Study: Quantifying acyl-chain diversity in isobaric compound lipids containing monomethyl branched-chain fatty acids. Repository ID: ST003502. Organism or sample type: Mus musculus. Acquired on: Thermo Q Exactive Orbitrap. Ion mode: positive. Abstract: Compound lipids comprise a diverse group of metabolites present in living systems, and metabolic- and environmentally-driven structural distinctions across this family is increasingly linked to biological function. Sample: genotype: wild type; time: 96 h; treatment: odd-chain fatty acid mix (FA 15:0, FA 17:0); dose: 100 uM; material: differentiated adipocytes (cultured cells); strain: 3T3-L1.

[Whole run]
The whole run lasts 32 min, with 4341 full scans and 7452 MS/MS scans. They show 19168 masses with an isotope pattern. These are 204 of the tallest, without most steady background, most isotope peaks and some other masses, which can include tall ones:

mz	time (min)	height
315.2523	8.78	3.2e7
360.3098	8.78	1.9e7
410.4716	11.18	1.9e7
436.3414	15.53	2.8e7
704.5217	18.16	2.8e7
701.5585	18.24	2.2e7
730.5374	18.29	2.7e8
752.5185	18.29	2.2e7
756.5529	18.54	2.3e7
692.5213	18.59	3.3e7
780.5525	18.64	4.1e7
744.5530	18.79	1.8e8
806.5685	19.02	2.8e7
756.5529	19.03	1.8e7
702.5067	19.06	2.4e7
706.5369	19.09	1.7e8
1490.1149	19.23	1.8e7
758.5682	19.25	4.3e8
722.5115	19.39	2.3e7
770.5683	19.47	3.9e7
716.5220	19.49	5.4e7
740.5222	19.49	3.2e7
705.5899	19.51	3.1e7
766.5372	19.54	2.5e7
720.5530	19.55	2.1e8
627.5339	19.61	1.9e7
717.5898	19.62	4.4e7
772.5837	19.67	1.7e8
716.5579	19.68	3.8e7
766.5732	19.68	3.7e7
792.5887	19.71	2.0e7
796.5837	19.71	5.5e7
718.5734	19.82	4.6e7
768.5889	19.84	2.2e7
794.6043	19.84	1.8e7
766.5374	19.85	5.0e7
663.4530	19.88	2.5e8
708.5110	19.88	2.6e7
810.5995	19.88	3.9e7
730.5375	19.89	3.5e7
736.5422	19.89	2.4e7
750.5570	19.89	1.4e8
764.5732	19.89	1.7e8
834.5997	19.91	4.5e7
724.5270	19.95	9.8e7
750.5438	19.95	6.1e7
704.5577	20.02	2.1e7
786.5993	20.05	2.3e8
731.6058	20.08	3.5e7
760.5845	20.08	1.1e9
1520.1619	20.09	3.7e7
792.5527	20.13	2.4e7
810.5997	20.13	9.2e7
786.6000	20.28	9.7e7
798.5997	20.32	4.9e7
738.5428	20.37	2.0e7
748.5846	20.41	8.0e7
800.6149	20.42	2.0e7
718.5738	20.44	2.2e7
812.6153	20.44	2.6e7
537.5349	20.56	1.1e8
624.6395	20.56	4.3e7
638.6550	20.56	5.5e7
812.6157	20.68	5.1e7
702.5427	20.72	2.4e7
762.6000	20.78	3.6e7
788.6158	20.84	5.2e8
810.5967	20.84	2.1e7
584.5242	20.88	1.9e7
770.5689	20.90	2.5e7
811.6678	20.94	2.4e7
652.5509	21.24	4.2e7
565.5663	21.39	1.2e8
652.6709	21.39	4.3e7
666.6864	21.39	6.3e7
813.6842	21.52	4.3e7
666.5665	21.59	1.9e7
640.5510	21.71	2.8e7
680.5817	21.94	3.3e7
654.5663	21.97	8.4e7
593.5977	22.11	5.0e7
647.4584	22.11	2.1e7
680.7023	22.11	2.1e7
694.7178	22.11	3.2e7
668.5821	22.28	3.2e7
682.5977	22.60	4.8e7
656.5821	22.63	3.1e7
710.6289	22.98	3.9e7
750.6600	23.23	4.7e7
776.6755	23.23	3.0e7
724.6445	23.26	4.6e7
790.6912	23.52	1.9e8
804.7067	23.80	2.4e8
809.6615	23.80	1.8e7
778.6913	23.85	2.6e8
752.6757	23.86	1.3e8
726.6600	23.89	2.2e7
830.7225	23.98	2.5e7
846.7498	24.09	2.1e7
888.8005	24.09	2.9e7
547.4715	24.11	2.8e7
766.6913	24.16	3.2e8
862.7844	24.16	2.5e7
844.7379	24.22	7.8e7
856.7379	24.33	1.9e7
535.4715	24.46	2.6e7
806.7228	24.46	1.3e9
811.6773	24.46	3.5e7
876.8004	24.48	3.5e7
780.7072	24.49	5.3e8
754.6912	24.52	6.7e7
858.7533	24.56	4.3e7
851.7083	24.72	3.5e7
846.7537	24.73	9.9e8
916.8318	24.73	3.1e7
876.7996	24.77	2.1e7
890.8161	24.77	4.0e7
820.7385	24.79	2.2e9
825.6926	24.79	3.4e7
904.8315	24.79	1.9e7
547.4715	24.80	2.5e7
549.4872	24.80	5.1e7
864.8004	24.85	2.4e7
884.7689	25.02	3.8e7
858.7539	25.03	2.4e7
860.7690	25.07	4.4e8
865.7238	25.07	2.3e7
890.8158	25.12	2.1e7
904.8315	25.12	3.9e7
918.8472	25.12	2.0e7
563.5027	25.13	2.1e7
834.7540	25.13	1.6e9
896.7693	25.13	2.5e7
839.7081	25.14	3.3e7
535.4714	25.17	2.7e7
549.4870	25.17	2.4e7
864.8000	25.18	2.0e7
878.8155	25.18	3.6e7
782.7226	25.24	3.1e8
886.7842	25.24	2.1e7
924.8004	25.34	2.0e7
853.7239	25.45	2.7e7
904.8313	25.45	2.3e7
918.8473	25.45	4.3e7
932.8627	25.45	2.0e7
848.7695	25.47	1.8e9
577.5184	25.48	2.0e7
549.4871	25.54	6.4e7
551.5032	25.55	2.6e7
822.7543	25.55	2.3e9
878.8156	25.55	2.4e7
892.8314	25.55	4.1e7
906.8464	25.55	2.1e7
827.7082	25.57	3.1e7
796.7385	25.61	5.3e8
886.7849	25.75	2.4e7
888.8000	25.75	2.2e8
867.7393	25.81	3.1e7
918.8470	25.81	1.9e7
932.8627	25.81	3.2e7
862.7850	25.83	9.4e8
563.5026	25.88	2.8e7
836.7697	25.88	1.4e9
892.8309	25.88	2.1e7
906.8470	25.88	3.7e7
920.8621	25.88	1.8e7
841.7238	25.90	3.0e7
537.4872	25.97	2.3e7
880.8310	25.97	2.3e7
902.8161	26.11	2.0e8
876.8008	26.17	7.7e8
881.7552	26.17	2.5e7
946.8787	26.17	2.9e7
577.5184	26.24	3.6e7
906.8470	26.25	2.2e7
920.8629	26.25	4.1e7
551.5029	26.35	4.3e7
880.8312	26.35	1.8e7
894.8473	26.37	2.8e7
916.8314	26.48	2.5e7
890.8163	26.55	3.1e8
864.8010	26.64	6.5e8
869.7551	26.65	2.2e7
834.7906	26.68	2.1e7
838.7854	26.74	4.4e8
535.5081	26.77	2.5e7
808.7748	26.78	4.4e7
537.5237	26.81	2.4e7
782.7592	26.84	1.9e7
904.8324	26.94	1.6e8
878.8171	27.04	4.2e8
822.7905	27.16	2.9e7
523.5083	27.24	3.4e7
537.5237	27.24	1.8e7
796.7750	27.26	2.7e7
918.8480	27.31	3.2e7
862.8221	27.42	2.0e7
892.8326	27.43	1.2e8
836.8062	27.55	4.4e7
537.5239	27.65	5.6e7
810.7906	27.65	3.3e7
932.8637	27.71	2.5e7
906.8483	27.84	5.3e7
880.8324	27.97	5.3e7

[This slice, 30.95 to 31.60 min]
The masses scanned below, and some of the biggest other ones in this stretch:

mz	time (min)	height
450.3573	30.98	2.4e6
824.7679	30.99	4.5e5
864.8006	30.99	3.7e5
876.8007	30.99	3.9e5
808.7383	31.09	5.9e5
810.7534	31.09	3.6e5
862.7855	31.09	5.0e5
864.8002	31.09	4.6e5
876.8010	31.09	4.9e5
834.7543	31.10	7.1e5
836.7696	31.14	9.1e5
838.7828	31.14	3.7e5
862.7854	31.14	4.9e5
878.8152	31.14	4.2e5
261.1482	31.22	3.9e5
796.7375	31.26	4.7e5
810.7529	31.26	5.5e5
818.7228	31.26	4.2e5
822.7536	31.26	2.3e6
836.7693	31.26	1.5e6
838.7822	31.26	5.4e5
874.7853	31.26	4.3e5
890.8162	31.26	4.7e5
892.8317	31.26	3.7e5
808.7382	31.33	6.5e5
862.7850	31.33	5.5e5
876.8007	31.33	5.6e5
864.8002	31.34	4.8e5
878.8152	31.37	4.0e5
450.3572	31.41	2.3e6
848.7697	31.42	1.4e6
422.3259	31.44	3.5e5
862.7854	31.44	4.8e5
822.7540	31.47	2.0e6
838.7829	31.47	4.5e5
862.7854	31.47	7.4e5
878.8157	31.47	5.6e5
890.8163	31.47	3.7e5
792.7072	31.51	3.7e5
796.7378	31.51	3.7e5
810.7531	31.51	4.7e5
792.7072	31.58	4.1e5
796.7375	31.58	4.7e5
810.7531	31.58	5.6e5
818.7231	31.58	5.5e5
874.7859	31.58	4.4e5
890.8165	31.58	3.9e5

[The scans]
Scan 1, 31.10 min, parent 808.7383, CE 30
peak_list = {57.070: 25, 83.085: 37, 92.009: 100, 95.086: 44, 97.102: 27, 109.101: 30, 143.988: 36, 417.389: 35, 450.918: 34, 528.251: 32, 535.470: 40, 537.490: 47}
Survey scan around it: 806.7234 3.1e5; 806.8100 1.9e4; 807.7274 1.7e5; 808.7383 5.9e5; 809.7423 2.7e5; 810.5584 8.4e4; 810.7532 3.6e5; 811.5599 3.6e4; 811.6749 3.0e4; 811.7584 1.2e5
Tentative composition C50H98NO6+.

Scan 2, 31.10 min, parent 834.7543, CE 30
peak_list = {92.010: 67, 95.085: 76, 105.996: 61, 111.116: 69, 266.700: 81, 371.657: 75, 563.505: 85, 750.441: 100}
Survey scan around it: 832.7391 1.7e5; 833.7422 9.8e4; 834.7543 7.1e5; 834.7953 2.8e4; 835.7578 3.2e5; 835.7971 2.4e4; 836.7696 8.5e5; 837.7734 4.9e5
Tentative composition C52H100NO6+. Much of the strong signal is not assigned to this ion.

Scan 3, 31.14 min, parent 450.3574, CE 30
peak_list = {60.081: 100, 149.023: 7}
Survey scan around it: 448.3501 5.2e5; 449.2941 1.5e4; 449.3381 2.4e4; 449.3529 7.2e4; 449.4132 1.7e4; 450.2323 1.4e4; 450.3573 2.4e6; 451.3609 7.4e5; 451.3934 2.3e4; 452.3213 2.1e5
The ion is C27H48NO4+.
Peak formulas, by exact mass:
149.023 C8H5O3+
60.081 C3H10N+

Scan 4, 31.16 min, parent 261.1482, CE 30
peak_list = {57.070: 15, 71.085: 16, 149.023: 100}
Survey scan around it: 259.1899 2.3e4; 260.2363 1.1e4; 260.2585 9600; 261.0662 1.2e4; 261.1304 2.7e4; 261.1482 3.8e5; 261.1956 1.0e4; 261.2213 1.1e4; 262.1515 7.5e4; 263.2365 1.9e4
The ion is C16H21O3+.
Peak formulas, by exact mass:
149.023 C8H5O3+
71.085 C5H11+
57.070 C4H9+

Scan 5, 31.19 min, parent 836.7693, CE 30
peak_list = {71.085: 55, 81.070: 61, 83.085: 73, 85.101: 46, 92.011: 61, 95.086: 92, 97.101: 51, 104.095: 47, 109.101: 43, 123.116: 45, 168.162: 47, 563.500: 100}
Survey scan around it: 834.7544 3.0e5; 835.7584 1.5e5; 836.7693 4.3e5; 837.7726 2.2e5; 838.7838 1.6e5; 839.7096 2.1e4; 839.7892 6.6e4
Ion C52H102NO6+, likely [M+NH4]+ of C52H98O6; structure open.
Peak formulas, by exact mass:
563.500 C36H67O4+
123.116 C9H15+
109.101 C8H13+
97.101 C7H13+
95.086 C7H11+
85.101 C6H13+
83.085 C6H11+
81.070 C6H9+
71.085 C5H11+

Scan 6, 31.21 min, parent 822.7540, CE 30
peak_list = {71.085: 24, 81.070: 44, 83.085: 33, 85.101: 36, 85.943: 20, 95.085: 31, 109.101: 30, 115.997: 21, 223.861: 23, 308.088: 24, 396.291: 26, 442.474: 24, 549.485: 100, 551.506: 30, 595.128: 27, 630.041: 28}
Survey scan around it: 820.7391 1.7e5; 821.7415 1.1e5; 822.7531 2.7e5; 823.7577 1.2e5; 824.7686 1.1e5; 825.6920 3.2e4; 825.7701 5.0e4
The ion is C51H100NO6+.
Peak formulas, by exact mass:
549.485 C35H65O4+
109.101 C8H13+
95.085 C7H11+
85.101 C6H13+
83.085 C6H11+
81.070 C6H9+
71.085 C5H11+

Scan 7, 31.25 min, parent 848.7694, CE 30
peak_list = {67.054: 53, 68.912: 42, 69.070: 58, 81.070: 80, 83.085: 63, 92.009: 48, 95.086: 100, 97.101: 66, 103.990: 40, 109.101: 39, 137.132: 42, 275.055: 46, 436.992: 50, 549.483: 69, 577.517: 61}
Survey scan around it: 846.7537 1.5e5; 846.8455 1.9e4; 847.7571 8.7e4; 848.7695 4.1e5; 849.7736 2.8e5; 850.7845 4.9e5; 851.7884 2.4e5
Tentative composition C53H102NO6+.
Peak formulas, by exact mass:
577.517 C37H69O4+
137.132 C10H17+
109.101 C8H13+
97.101 C7H13+
95.086 C7H11+
83.085 C6H11+
81.070 C6H9+
69.070 C5H9+
67.054 C5H7+

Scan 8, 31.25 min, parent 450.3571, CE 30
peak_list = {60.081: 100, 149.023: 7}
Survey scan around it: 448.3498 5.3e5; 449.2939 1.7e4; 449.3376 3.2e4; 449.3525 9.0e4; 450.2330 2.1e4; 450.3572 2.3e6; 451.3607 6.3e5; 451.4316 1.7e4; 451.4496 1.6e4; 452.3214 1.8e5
The ion is C27H48NO4+.
Peak formulas, by exact mass:
149.023 C8H5O3+
60.081 C3H10N+

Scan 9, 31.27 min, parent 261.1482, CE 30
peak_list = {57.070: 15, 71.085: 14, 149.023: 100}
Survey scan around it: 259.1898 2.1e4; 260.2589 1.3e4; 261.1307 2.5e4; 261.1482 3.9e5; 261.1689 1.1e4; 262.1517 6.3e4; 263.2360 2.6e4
The ion is C16H21O3+.
Peak formulas, by exact mass:
149.023 C8H5O3+
71.085 C5H11+
57.070 C4H9+

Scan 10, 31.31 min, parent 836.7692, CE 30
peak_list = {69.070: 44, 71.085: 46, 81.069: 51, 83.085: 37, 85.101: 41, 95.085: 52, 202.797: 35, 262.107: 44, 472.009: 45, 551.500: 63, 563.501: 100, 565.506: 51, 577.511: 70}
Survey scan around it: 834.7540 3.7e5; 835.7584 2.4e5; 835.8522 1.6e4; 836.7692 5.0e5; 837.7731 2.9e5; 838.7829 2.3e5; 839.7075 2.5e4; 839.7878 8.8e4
The ion is C52H102NO6+.
Peak formulas, by exact mass:
563.501 C36H67O4+
95.085 C7H11+
85.101 C6H13+
83.085 C6H11+
81.069 C6H9+
71.085 C5H11+
69.070 C5H9+

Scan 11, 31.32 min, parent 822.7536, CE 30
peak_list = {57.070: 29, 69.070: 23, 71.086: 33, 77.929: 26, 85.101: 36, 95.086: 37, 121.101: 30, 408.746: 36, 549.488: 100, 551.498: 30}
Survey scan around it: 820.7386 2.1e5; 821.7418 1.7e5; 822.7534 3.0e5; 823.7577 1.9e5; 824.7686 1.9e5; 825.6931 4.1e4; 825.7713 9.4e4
Ion C51H100NO6+, likely [M+NH4]+ of C51H96O6; structure open. Class: Glycerolipids.
Peak formulas, by exact mass:
549.488 C35H65O4+
121.101 C9H13+
95.086 C7H11+
85.101 C6H13+
71.086 C5H11+
69.070 C5H9+
57.070 C4H9+

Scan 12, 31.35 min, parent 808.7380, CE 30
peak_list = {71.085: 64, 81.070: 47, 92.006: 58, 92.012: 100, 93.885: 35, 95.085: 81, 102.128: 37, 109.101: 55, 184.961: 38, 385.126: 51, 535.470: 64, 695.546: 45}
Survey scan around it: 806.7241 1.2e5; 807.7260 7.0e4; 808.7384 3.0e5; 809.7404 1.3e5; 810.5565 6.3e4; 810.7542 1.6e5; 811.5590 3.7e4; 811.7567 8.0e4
The ion is C50H98NO6+.
Peak formulas, by exact mass:
535.470 C34H63O4+
109.101 C8H13+
95.085 C7H11+
81.070 C6H9+
71.085 C5H11+

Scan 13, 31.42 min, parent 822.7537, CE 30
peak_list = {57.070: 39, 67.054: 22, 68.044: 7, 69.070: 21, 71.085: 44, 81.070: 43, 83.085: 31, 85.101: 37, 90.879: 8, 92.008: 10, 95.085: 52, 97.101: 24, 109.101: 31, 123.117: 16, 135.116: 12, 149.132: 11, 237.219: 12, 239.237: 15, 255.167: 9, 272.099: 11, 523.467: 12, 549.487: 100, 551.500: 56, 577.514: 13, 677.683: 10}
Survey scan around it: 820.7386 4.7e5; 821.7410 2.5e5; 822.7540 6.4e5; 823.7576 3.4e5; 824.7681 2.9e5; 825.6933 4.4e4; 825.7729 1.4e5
Lipid: TG 48:1 (C51H96O6, [M+NH4]+).
Peak formulas, by exact mass:
677.683 C48H87N+•
549.487 C35H65O4+
239.237 C16H31O+
149.132 C11H17+
135.116 C10H15+
123.117 C9H15+
109.101 C8H13+
97.101 C7H13+
95.085 C7H11+
85.101 C6H13+
83.085 C6H11+
81.070 C6H9+
71.085 C5H11+
69.070 C5H9+
67.054 C5H7+
57.070 C4H9+

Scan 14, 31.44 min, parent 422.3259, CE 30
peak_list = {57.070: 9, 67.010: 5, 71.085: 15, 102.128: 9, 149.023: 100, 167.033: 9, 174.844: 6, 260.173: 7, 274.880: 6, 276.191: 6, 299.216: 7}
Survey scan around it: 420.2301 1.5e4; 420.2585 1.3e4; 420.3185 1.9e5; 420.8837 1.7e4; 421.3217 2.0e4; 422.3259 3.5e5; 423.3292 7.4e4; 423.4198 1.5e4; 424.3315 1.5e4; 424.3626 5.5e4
Ion C25H44NO4+, likely [M+NH4]+ of C25H40O4; structure open.
Peak formulas, by exact mass:
167.033 C8H7O4+
149.023 C8H5O3+
71.085 C5H11+
57.070 C4H9+

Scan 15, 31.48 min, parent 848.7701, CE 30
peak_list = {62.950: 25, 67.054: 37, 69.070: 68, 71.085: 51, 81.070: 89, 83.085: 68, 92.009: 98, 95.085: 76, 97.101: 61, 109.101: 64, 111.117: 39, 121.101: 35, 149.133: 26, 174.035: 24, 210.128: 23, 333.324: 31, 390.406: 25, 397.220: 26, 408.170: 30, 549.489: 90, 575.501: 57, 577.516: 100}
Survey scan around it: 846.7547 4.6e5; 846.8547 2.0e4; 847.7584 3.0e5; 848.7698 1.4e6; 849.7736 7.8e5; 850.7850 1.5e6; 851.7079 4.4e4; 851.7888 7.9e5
[M+NH4]+ of TG 50:2, C53H98O6 (rule-based lipid annotation).
Peak formulas, by exact mass:
577.516 C37H69O4+
575.501 C37H67O4+
149.133 C11H17+
121.101 C9H13+
111.117 C8H15+
109.101 C8H13+
97.101 C7H13+
95.085 C7H11+
83.085 C6H11+
81.070 C6H9+
71.085 C5H11+
69.070 C5H9+
67.054 C5H7+

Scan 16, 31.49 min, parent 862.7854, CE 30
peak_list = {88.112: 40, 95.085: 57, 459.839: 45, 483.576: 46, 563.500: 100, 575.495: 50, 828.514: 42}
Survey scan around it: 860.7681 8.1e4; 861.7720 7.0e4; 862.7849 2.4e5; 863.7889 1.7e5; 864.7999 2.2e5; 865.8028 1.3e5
Tentative composition C54H104NO6+.
Peak formulas, by exact mass:
563.500 C36H67O4+
95.085 C7H11+

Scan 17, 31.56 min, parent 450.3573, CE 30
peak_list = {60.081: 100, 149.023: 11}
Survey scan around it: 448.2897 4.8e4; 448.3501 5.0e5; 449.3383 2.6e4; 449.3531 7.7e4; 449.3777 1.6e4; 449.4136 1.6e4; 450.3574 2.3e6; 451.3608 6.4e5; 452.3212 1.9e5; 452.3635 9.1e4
The ion is C27H48NO4+.
Peak formulas, by exact mass:
149.023 C8H5O3+
60.081 C3H10N+

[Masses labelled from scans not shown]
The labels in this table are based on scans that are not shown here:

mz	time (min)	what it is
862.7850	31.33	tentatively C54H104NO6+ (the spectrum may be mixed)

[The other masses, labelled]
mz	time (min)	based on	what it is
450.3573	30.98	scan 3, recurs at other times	C27H48NO4+ (perhaps background, or a peak's tail)
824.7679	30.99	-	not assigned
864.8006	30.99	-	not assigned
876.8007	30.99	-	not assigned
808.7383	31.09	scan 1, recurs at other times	tentatively C50H98NO6+ (perhaps background, or a peak's tail)
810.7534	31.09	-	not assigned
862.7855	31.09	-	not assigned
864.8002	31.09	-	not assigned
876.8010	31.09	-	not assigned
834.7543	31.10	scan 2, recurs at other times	tentatively C52H100NO6+ (the spectrum may be mixed) (perhaps background, or a peak's tail)
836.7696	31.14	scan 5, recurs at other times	probably C52H98O6 [M+NH4]+ (perhaps background, or a peak's tail)
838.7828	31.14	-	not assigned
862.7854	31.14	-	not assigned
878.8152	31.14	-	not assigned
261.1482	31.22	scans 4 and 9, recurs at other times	C16H21O3+ (perhaps background, or a peak's tail)
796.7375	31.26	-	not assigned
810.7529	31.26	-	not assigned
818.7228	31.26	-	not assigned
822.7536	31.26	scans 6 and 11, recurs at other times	probably C51H96O6 [M+NH4]+ (perhaps background, or a peak's tail)
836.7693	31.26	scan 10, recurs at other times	C52H102NO6+ (perhaps background, or a peak's tail)
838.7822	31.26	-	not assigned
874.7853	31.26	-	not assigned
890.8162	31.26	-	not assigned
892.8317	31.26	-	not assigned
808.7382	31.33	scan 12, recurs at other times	C50H98NO6+ (perhaps background, or a peak's tail)
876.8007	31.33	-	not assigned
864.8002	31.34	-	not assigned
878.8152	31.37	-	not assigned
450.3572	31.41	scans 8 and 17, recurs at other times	C27H48NO4+ (perhaps background, or a peak's tail)
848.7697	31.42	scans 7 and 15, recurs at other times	TG 50:2, C53H98O6 [M+NH4]+ (perhaps background, or a peak's tail)
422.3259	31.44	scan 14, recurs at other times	probably C25H40O4 [M+NH4]+ (perhaps background, or a peak's tail)
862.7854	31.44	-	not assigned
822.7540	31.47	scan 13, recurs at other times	TG 48:1, C51H96O6 [M+NH4]+ (perhaps background, or a peak's tail)
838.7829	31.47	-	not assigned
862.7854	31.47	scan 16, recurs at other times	tentatively C54H104NO6+ (perhaps background, or a peak's tail)
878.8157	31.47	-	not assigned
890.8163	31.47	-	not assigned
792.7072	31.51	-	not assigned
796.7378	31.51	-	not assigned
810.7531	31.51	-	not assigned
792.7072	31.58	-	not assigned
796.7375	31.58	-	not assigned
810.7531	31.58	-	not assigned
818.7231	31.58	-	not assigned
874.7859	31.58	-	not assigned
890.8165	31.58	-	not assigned